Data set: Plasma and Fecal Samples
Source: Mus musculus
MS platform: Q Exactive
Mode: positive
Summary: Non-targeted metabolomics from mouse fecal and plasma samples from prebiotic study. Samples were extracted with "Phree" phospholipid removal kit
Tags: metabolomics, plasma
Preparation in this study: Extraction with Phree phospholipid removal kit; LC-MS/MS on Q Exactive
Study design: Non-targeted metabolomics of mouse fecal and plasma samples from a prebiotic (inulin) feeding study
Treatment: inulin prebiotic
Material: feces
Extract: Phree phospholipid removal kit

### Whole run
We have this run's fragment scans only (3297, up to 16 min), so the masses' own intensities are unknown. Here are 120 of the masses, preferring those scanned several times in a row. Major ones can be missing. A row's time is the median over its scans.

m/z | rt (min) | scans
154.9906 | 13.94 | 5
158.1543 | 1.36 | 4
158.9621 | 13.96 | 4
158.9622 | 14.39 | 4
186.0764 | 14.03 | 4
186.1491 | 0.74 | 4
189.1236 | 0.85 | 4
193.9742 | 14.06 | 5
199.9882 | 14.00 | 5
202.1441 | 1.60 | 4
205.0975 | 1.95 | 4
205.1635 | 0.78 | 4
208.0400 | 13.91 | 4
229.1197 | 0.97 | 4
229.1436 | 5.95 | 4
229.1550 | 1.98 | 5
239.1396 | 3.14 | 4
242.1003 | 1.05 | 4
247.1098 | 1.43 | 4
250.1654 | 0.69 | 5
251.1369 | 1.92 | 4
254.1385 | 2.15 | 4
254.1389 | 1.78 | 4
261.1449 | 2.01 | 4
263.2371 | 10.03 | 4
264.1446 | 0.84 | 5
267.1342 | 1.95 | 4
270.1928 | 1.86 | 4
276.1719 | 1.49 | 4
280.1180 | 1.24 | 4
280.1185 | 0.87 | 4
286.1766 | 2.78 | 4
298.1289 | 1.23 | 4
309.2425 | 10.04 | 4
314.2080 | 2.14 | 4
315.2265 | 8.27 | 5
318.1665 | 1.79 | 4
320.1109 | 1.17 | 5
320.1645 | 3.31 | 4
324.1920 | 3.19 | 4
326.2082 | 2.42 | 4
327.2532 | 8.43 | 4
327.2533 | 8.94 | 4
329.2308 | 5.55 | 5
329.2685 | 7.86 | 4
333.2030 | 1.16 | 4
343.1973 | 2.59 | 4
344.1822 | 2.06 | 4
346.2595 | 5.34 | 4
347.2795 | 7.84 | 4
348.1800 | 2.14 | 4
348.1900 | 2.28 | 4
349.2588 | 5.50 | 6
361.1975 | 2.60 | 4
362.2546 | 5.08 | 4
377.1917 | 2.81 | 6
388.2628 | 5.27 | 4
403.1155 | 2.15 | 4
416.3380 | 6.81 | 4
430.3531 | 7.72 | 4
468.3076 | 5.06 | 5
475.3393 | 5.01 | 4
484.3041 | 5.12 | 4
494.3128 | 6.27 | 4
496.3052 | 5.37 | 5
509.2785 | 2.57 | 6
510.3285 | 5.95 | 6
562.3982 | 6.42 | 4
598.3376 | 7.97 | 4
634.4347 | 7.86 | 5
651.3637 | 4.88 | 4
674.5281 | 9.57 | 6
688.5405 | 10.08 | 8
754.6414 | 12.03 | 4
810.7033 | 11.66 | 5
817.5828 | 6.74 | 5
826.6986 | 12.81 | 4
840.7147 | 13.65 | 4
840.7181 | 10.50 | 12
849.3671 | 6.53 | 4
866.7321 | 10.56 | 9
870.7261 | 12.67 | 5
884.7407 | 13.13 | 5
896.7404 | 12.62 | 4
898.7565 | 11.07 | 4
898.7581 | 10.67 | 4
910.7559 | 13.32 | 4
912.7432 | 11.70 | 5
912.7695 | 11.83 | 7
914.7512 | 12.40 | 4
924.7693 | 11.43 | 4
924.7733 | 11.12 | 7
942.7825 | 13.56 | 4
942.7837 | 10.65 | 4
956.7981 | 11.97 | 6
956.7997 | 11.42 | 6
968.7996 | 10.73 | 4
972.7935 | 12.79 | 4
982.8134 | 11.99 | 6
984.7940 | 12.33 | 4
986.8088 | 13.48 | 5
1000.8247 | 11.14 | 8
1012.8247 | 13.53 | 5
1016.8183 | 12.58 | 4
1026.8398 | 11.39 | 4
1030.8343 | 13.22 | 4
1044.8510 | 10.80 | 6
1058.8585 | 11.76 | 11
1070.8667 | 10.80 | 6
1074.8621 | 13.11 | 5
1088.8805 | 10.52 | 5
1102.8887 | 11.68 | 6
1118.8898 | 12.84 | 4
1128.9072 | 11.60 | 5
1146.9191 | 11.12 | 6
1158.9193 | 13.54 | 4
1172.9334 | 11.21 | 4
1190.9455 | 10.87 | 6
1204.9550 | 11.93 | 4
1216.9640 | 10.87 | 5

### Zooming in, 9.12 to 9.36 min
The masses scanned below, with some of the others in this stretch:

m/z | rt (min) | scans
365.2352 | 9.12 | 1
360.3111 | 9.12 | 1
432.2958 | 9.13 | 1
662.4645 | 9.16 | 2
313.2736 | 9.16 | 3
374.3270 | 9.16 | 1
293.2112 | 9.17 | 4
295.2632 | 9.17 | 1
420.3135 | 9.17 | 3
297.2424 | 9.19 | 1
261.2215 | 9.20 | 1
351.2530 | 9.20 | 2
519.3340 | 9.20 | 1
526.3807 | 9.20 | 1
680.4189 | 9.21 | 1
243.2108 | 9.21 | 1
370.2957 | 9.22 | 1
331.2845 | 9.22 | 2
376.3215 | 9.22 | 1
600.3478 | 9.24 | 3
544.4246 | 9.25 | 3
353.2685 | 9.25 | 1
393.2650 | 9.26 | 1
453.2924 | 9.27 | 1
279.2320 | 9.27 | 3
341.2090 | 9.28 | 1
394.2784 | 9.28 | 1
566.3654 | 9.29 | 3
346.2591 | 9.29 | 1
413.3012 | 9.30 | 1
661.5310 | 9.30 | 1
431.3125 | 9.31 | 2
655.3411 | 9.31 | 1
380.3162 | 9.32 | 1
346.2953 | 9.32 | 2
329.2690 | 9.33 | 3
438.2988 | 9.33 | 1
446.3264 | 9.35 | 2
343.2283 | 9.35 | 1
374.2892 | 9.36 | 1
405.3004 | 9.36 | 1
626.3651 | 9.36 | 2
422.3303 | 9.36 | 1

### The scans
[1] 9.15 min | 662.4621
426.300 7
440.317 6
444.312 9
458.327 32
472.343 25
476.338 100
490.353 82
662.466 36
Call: Candidate ion formulas, none certain: C38H64NO8+, score 0.83. Top candidate: [M+H]+ of C38H63NO8. Assuming C38H64NO8+: assigned product ions: 490.353 C29H48NO5+, 476.338 C28H46NO5+, 472.343 C29H46NO4+, 458.327 C28H44NO4+, 444.312 C27H42NO4+, 440.317 C28H42NO3+, 426.300 C27H40NO3+. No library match.

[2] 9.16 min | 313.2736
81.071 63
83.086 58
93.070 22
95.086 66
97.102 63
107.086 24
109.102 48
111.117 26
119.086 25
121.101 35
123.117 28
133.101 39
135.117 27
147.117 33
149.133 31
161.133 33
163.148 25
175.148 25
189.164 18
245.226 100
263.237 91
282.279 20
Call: Composition C19H37O3+; not identified further.
Assigned peaks:
m/z 81.071 C6H9+
m/z 83.086 C6H11+
m/z 93.070 C7H9+
m/z 95.086 C7H11+
m/z 97.102 C7H13+
m/z 107.086 C8H11+
m/z 109.102 C8H13+
m/z 111.117 C8H15+
m/z 119.086 C9H11+
m/z 121.101 C9H13+
m/z 123.117 C9H15+
m/z 133.101 C10H13+
m/z 135.117 C10H15+
m/z 147.117 C11H15+
m/z 149.133 C11H17+
m/z 161.133 C12H17+
m/z 163.148 C12H19+
m/z 245.226 C18H29+
m/z 263.237 C18H31O+

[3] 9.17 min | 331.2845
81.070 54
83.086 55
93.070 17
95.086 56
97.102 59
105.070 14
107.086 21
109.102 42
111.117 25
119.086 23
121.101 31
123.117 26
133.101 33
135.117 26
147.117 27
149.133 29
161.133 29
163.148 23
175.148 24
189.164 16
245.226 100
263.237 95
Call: C19H39O4+; most likely C19H38O4 as [M+H]+. No structure assigned.
Assigned peaks:
m/z 81.070 C6H9+
m/z 83.086 C6H11+
m/z 93.070 C7H9+
m/z 95.086 C7H11+
m/z 97.102 C7H13+
m/z 105.070 C8H9+
m/z 107.086 C8H11+
m/z 109.102 C8H13+
m/z 111.117 C8H15+
m/z 119.086 C9H11+
m/z 121.101 C9H13+
m/z 123.117 C9H15+
m/z 133.101 C10H13+
m/z 135.117 C10H15+
m/z 147.117 C11H15+
m/z 149.133 C11H17+
m/z 161.133 C12H17+
m/z 163.148 C12H19+
m/z 175.148 C13H19+
m/z 245.226 C18H29+
m/z 263.237 C18H31O+
Structure candidates for C19H38O4 [M+H]+, most likely first:
methyl 10,18-dihydroxyoctadecanoate, COC(=O)CCCCCCCCC(O)CCCCCCCCO (17%)
methyl 9,18-dihydroxyoctadecanoate, COC(=O)CCCCCCCC(O)CCCCCCCCCO (16%)
methyl 9,10-dihydroxyoctadecanoate, CCCCCCCCC(O)C(O)CCCCCCCC(=O)OC (6%)
not listed (61%)

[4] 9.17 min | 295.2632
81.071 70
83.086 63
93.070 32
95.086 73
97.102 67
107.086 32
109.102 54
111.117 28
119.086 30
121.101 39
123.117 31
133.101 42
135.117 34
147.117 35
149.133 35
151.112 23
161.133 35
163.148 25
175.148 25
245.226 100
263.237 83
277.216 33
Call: Appears at about the same time as scan 3, and together they fit one molecule, C19H38O4, as [M+H]+ there and [M+H-2H2O]+ here. So this ion is probably C19H35O2+.
Assigned peaks:
m/z 81.071 C6H9+
m/z 83.086 C6H11+
m/z 93.070 C7H9+
m/z 95.086 C7H11+
m/z 97.102 C7H13+
m/z 107.086 C8H11+
m/z 109.102 C8H13+
m/z 111.117 C8H15+
m/z 119.086 C9H11+
m/z 121.101 C9H13+
m/z 123.117 C9H15+
m/z 133.101 C10H13+
m/z 135.117 C10H15+
m/z 147.117 C11H15+
m/z 149.133 C11H17+
m/z 151.112 C10H15O+
m/z 161.133 C12H17+
m/z 163.148 C12H19+
m/z 245.226 C18H29+
m/z 263.237 C18H31O+ (CH4O lost)

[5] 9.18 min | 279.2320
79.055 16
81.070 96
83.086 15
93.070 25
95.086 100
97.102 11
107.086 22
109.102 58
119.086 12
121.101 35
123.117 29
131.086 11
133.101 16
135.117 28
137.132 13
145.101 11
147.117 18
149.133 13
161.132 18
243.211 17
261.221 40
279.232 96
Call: Composition C18H31O2+; not identified further.
Assigned peaks:
m/z 79.055 C6H7+
m/z 81.070 C6H9+
m/z 83.086 C6H11+
m/z 93.070 C7H9+
m/z 95.086 C7H11+
m/z 97.102 C7H13+
m/z 107.086 C8H11+
m/z 109.102 C8H13+
m/z 119.086 C9H11+
m/z 121.101 C9H13+
m/z 123.117 C9H15+
m/z 131.086 C10H11+
m/z 133.101 C10H13+
m/z 135.117 C10H15+
m/z 137.132 C10H17+
m/z 145.101 C11H13+
m/z 147.117 C11H15+
m/z 149.133 C11H17+
m/z 161.132 C12H17+
m/z 243.211 C18H27+ (2 H2O lost)
m/z 261.221 C18H29O+ (H2O lost)
m/z 279.232 C18H31O2+ (precursor)

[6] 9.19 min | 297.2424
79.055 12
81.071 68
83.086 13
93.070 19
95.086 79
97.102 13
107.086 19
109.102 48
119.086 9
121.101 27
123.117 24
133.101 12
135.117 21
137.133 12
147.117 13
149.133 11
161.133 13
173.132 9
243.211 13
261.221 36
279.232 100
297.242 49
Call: Composition C18H33O3+; not identified further.
Assigned peaks:
m/z 79.055 C6H7+
m/z 81.071 C6H9+
m/z 83.086 C6H11+
m/z 93.070 C7H9+
m/z 95.086 C7H11+
m/z 97.102 C7H13+
m/z 107.086 C8H11+
m/z 109.102 C8H13+
m/z 119.086 C9H11+
m/z 121.101 C9H13+
m/z 123.117 C9H15+
m/z 133.101 C10H13+
m/z 135.117 C10H15+
m/z 137.133 C10H17+
m/z 147.117 C11H15+
m/z 149.133 C11H17+
m/z 161.133 C12H17+
m/z 243.211 C18H27+ (3 H2O lost)
m/z 261.221 C18H29O+ (2 H2O lost)
m/z 279.232 C18H31O2+ (H2O lost)
m/z 297.242 C18H33O3+ (precursor)

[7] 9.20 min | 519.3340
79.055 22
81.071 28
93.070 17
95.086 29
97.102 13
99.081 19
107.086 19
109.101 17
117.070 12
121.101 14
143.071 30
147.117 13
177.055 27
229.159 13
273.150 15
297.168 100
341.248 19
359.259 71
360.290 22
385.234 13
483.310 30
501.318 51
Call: Fragments with one fitting formula: 147.117 C11H15+, 121.101 C9H13+, 117.070 C9H9+, 109.101 C8H13+, 107.086 C8H11+, 99.081 C6H11O+, 97.102 C7H13+, 95.086 C7H11+, 93.070 C7H9+, 81.071 C6H9+, 79.055 C6H7+. Formula: undetermined. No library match.

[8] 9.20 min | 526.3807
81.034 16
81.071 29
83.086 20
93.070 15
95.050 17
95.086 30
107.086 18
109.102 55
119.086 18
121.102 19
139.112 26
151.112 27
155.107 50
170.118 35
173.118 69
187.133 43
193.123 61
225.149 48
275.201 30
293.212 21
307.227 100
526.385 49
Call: Fragments with one fitting formula: 139.112 C9H15O+, 121.102 C9H13+, 119.086 C9H11+, 109.102 C8H13+, 107.086 C8H11+, 95.086 C7H11+, 95.050 C6H7O+, 93.070 C7H9+, 83.086 C6H11+, 81.071 C6H9+, 81.034 C5H5O+. Formula: undetermined. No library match.

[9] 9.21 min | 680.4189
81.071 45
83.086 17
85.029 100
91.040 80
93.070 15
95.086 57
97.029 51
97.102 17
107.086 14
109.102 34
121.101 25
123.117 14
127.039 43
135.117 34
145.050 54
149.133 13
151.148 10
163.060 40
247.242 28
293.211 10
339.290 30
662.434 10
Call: Tentative composition C33H62NO13+.
Assigned peaks:
m/z 81.071 C6H9+
m/z 83.086 C6H11+
m/z 85.029 C4H5O2+
m/z 91.040 C3H7O3+
m/z 93.070 C7H9+
m/z 95.086 C7H11+
m/z 97.029 C5H5O2+
m/z 97.102 C7H13+
m/z 107.086 C8H11+
m/z 109.102 C8H13+
m/z 121.101 C9H13+
m/z 123.117 C9H15+
m/z 127.039 C6H7O3+
m/z 135.117 C10H15+
m/z 145.050 C6H9O4+
m/z 149.133 C11H17+
m/z 151.148 C11H19+
m/z 163.060 C6H11O5+
m/z 247.242 C18H31+
m/z 293.211 C18H29O3+
m/z 339.290 C21H39O3+

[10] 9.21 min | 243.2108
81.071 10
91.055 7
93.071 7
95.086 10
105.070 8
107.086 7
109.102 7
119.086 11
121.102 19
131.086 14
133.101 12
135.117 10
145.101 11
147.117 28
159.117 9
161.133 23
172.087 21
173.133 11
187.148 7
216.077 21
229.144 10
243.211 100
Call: Tentative composition C18H27+.
Assigned peaks:
m/z 81.071 C6H9+
m/z 91.055 C7H7+
m/z 93.071 C7H9+
m/z 95.086 C7H11+
m/z 105.070 C8H9+
m/z 107.086 C8H11+
m/z 109.102 C8H13+
m/z 119.086 C9H11+
m/z 121.102 C9H13+
m/z 131.086 C10H11+
m/z 133.101 C10H13+
m/z 135.117 C10H15+
m/z 145.101 C11H13+ (C7H14 lost)
m/z 147.117 C11H15+ (C7H12 lost)
m/z 159.117 C12H15+ (C6H12 lost)
m/z 161.133 C12H17+ (C6H10 lost)
m/z 173.133 C13H17+ (C5H10 lost)
m/z 187.148 C14H19+ (C4H8 lost)
m/z 243.211 C18H27+ (precursor)

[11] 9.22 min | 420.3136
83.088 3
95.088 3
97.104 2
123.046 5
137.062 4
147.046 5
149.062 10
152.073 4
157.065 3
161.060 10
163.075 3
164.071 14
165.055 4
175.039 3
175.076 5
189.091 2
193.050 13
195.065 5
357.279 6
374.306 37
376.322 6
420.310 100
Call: C25H42NO4+; most likely C25H41NO4 as [M+H]+. No structure assigned.
Assigned peaks:
m/z 157.065 C11H9O+
m/z 161.060 C10H9O2+
m/z 163.075 C10H11O2+
m/z 164.071 C9H10NO2+
m/z 165.055 C9H9O3+
m/z 175.039 C10H7O3+
m/z 175.076 C11H11O2+
m/z 189.091 C12H13O2+
m/z 193.050 C10H9O4+
m/z 195.065 C10H11O4+
m/z 357.279 C24H37O2+ (CH5NO2 lost)
m/z 374.306 C24H40NO2+ (CH2O2 lost)
m/z 376.322 C24H42NO2+ (CO2 lost)
m/z 420.310 C25H42NO4+ (precursor)
Structure candidates for C25H41NO4 [M+H]+, most likely first:
CCCCCCCCCCCCCCCC1NC(C(=O)O)Cc2cc(O)c(O)cc21 (in silico) (16%)
not listed (84%)

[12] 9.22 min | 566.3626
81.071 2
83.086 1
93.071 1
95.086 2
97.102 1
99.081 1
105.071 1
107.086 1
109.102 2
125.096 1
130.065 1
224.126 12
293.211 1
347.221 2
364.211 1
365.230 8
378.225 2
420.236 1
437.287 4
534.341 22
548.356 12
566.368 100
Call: Fragments with one fitting formula: 109.102 C8H13+, 107.086 C8H11+, 99.081 C6H11O+, 97.102 C7H13+, 95.086 C7H11+, 83.086 C6H11+, 81.071 C6H9+. Formula: undetermined. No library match.

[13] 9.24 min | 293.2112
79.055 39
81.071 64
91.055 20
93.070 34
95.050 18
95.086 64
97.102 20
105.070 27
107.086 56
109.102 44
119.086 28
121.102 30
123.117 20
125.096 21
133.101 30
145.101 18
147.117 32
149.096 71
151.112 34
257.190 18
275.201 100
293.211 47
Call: Composition C18H29O3+; not identified further. Class: Fatty Acyls.
Assigned peaks:
m/z 79.055 C6H7+
m/z 81.071 C6H9+
m/z 91.055 C7H7+
m/z 93.070 C7H9+
m/z 95.050 C6H7O+
m/z 95.086 C7H11+
m/z 97.102 C7H13+
m/z 105.070 C8H9+
m/z 107.086 C8H11+
m/z 109.102 C8H13+
m/z 119.086 C9H11+
m/z 121.102 C9H13+
m/z 123.117 C9H15+
m/z 125.096 C8H13O+
m/z 133.101 C10H13+
m/z 145.101 C11H13+
m/z 147.117 C11H15+
m/z 149.096 C10H13O+
m/z 151.112 C10H15O+
m/z 257.190 C18H25O+ (2 H2O lost)
m/z 275.201 C18H27O2+ (H2O lost)
m/z 293.211 C18H29O3+ (precursor)

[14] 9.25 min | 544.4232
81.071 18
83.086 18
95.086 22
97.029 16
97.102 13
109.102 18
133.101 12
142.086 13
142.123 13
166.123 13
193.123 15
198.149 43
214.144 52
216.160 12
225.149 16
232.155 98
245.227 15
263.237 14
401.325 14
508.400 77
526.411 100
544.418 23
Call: Precursor loses H2O to 526.411. Candidate ion formulas, none certain: C30H58NO7+, score 0.85. Top candidate: [M+H]+ of C30H57NO7. Assuming C30H58NO7+: assigned product ions: 526.411 C30H56NO6+, 508.400 C30H54NO5+, 263.237 C18H31O+, 245.227 C18H29+, 232.155 C11H22NO4+, 225.149 C13H21O3+, 216.160 C11H22NO3+, 214.144 C11H20NO3+, 198.149 C11H20NO2+, 193.123 C12H17O2+, 166.123 C10H16NO+, 142.123 C8H16NO+, 142.086 C7H12NO2+, 133.101 C10H13+, 109.102 C8H13+, 97.102 C7H13+, 97.029 C5H5O2+, 95.086 C7H11+, 83.086 C6H11+, 81.071 C6H9+. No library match.

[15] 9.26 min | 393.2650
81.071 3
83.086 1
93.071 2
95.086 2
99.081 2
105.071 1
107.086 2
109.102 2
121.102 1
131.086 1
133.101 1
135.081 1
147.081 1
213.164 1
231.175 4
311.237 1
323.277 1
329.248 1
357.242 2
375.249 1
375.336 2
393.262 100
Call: Level 4: C23H37O5+.
Assigned peaks:
m/z 81.071 C6H9+
m/z 83.086 C6H11+
m/z 93.071 C7H9+
m/z 95.086 C7H11+
m/z 99.081 C6H11O+
m/z 105.071 C8H9+
m/z 107.086 C8H11+
m/z 109.102 C8H13+
m/z 121.102 C9H13+
m/z 131.086 C10H11+
m/z 133.101 C10H13+
m/z 135.081 C9H11O+
m/z 147.081 C10H11O+
m/z 213.164 C16H21+
m/z 231.175 C16H23O+
m/z 311.237 C22H31O+
m/z 329.248 C22H33O2+ (CH2O2 + H2O lost)
m/z 357.242 C23H33O3+ (2 H2O lost)
m/z 393.262 C23H37O5+ (precursor)

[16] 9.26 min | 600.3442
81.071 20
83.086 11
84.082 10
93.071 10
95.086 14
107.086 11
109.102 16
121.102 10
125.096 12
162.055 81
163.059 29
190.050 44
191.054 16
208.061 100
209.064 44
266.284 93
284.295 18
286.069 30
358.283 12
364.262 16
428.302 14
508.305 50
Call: Fragments with one fitting formula: 125.096 C8H13O+, 121.102 C9H13+, 109.102 C8H13+, 107.086 C8H11+, 95.086 C7H11+, 93.071 C7H9+, 84.082 C5H10N+, 83.086 C6H11+, 81.071 C6H9+. Formula: undetermined. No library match.

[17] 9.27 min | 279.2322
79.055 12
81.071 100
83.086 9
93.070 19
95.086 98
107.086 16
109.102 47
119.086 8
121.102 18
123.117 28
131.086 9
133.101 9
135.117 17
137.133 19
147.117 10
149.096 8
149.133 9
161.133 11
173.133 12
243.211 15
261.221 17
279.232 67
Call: Composition C18H31O2+; not identified further. Class: Fatty Acyls.
Assigned peaks:
m/z 79.055 C6H7+
m/z 81.071 C6H9+
m/z 83.086 C6H11+
m/z 93.070 C7H9+
m/z 95.086 C7H11+
m/z 107.086 C8H11+
m/z 109.102 C8H13+
m/z 119.086 C9H11+
m/z 121.102 C9H13+
m/z 123.117 C9H15+
m/z 131.086 C10H11+
m/z 133.101 C10H13+
m/z 135.117 C10H15+
m/z 137.133 C10H17+
m/z 147.117 C11H15+
m/z 149.096 C10H13O+
m/z 149.133 C11H17+
m/z 161.133 C12H17+
m/z 243.211 C18H27+ (2 H2O lost)
m/z 261.221 C18H29O+ (H2O lost)
m/z 279.232 C18H31O2+ (precursor)

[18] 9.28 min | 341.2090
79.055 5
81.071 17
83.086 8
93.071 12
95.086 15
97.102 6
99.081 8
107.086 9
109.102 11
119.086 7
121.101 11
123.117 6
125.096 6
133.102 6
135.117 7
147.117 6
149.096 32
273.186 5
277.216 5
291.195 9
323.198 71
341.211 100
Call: Tentative composition C20H30NaO3+. Another ion of the same compound would help confirm this.
Assigned peaks:
m/z 79.055 C6H7+
m/z 81.071 C6H9+
m/z 83.086 C6H11+
m/z 93.071 C7H9+
m/z 95.086 C7H11+
m/z 97.102 C7H13+
m/z 99.081 C6H11O+
m/z 107.086 C8H11+
m/z 109.102 C8H13+
m/z 119.086 C9H11+
m/z 121.101 C9H13+
m/z 123.117 C9H15+
m/z 125.096 C8H13O+
m/z 133.102 C10H13+
m/z 135.117 C10H15+
m/z 147.117 C11H15+
m/z 149.096 C10H13O+
m/z 273.186 C18H25O2+ (C2H5NaO lost)
m/z 323.198 C20H28NaO2+ (H2O lost)
m/z 341.211 C20H30NaO3+ (precursor)

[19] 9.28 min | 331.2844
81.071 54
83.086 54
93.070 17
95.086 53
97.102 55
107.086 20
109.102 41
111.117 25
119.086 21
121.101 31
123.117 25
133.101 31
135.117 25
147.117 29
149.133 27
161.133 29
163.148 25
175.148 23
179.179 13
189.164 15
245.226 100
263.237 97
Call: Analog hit: Neodihydroprotolichesterinic acid | CC1C(=O)OC(CCCCCCCCCC(C)(C)C)C1C(=O)O | [M+H]+ | delta +4.0313 | +H4. Ion C19H39O4+, neutral C19H38O4. Treat the relationship as a lead only.
Assigned peaks:
m/z 81.071 C6H9+
m/z 83.086 C6H11+
m/z 93.070 C7H9+
m/z 95.086 C7H11+
m/z 97.102 C7H13+
m/z 107.086 C8H11+
m/z 109.102 C8H13+
m/z 111.117 C8H15+
m/z 119.086 C9H11+
m/z 121.101 C9H13+
m/z 123.117 C9H15+
m/z 133.101 C10H13+
m/z 135.117 C10H15+
m/z 147.117 C11H15+
m/z 161.133 C12H17+
m/z 163.148 C12H19+
m/z 175.148 C13H19+
m/z 179.179 C13H23+
m/z 245.226 C18H29+
m/z 263.237 C18H31O+

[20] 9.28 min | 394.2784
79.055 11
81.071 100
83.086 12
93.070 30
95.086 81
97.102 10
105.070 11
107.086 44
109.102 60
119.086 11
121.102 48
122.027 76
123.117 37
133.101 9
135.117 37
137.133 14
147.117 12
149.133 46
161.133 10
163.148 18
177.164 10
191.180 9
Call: [M+H]+ of C23H39NO2S; best candidate, uncertain: S-geranylgeranyl-cysteine, CC(C)=CCCC(C)=CCCC(C)=CCCC(C)=CCSCC(N)C(=O)O. Class: Prenol lipids.
Assigned peaks:
m/z 79.055 C6H7+
m/z 81.071 C6H9+
m/z 83.086 C6H11+
m/z 93.070 C7H9+
m/z 95.086 C7H11+
m/z 97.102 C7H13+
m/z 105.070 C8H9+
m/z 107.086 C8H11+
m/z 109.102 C8H13+
m/z 119.086 C9H11+
m/z 121.102 C9H13+
m/z 122.027 C3H8NO2S+
m/z 123.117 C9H15+
m/z 133.101 C10H13+
m/z 135.117 C10H15+
m/z 137.133 C10H17+
m/z 147.117 C11H15+
m/z 149.133 C11H17+
m/z 161.133 C12H17+
m/z 163.148 C12H19+
m/z 177.164 C13H21+
m/z 191.180 C14H23+
Structure candidates for C23H39NO2S [M+H]+, most likely first:
S-geranylgeranyl-cysteine, CC(C)=CCCC(C)=CCCC(C)=CCCC(C)=CCSCC(N)C(=O)O (59%)
CC(C)=CCCC(C)=CCC(C=C(C)CCC=C(C)C)SCC(N)C(=O)O (6%)
CC(C)=CCCC(C)=CCCC(C)=CCCC(C)=CCNC(CS)C(=O)O (5%)
CC(C)=CCCC(C)=CCCC(C)=CCCC(C)=CCOC(=O)C(N)CS (3%)
not listed (27%)

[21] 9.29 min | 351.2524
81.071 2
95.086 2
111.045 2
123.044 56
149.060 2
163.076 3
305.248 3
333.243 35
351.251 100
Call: Tentative composition C21H35O4+. This spectrum alone may not be enough to confirm it.
Assigned peaks:
m/z 123.044 C7H7O2+
m/z 163.076 C10H11O2+
m/z 305.248 C20H33O2+ (CH2O2 lost)
m/z 333.243 C21H33O3+ (H2O lost)
m/z 351.251 C21H35O4+ (precursor)

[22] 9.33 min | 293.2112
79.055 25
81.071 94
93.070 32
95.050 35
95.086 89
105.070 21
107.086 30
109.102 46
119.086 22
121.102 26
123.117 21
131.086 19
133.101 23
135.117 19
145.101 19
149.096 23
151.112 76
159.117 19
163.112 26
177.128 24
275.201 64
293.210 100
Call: Composition C18H29O3+; not identified further.
Assigned peaks:
m/z 79.055 C6H7+
m/z 81.071 C6H9+
m/z 93.070 C7H9+
m/z 95.050 C6H7O+
m/z 95.086 C7H11+
m/z 105.070 C8H9+
m/z 107.086 C8H11+
m/z 109.102 C8H13+
m/z 119.086 C9H11+
m/z 121.102 C9H13+
m/z 123.117 C9H15+
m/z 131.086 C10H11+
m/z 133.101 C10H13+
m/z 135.117 C10H15+
m/z 145.101 C11H13+
m/z 149.096 C10H13O+
m/z 151.112 C10H15O+
m/z 159.117 C12H15+
m/z 163.112 C11H15O+
m/z 177.128 C12H17O+
m/z 275.201 C18H27O2+ (H2O lost)
m/z 293.210 C18H29O3+ (precursor)

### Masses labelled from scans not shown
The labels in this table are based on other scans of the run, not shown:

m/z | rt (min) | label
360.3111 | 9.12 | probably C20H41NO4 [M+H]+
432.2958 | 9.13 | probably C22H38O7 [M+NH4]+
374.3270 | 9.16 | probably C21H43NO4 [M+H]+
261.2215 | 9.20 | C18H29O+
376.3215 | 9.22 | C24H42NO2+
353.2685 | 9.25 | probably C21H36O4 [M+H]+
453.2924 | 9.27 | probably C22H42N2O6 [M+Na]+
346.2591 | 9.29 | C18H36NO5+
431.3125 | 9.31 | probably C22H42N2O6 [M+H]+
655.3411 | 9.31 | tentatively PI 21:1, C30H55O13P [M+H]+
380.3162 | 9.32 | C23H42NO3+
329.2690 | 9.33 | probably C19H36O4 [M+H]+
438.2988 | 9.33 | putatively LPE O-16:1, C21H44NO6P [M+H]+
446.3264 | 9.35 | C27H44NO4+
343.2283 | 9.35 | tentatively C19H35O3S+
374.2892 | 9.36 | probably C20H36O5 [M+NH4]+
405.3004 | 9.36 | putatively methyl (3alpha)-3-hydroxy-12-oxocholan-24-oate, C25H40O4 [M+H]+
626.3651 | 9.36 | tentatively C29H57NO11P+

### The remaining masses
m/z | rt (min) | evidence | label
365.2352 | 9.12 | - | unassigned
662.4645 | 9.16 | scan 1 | unassigned
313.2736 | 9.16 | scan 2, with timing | probably [M+H-H2O]+ of the molecule that gives 331.2845 (C19H38O4)
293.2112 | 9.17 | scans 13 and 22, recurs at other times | C18H29O3+ (perhaps background, or a peak's tail)
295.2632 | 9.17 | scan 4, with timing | probably [M+H-2H2O]+ of the molecule that gives 331.2845 (C19H38O4)
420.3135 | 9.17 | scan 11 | probably C25H41NO4 [M+H]+
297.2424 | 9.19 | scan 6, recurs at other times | C18H33O3+ (perhaps background, or a peak's tail)
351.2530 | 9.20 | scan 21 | tentatively C21H35O4+
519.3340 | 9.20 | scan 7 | unassigned
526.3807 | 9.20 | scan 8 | unassigned
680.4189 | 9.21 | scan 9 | tentatively C33H62NO13+
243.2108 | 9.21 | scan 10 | tentatively C18H27+
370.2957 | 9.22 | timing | probably [M+NH4]+ of the molecule that gives 353.2685 (C21H36O4)
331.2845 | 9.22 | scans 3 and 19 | probably C19H38O4 [M+H]+
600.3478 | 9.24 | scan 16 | unassigned
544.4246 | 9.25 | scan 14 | unassigned
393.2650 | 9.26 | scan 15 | C23H37O5+
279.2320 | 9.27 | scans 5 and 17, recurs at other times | C18H31O2+ (perhaps background, or a peak's tail)
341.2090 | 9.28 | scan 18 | tentatively C20H30NaO3+
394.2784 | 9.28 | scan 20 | tentatively S-geranylgeranyl-cysteine, C23H39NO2S [M+H]+
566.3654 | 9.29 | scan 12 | unassigned
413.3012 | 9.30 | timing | probably [M+H-H2O]+ of the molecule that gives 431.3125 (C22H42N2O6)
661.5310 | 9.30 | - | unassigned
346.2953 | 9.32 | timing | probably [M+NH4]+ of the molecule that gives 329.2690 (C19H36O4)
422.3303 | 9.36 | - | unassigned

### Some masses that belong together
- At 9.22 min, 3 masses probably come from one molecule, C19H38O4: 331.2845 [M+H]+, 313.2736 [M+H-H2O]+ and 295.2632 [M+H-2H2O]+.
- At 9.25 min, 2 masses probably come from one molecule, C21H36O4: 353.2685 [M+H]+ and 370.2957 [M+NH4]+.
- At 9.31 min, 2 masses probably come from one molecule, C22H42N2O6: 431.3125 [M+H]+ and 413.3012 [M+H-H2O]+.
- At 9.33 min, 2 masses probably come from one molecule, C19H36O4: 329.2690 [M+H]+ and 346.2953 [M+NH4]+.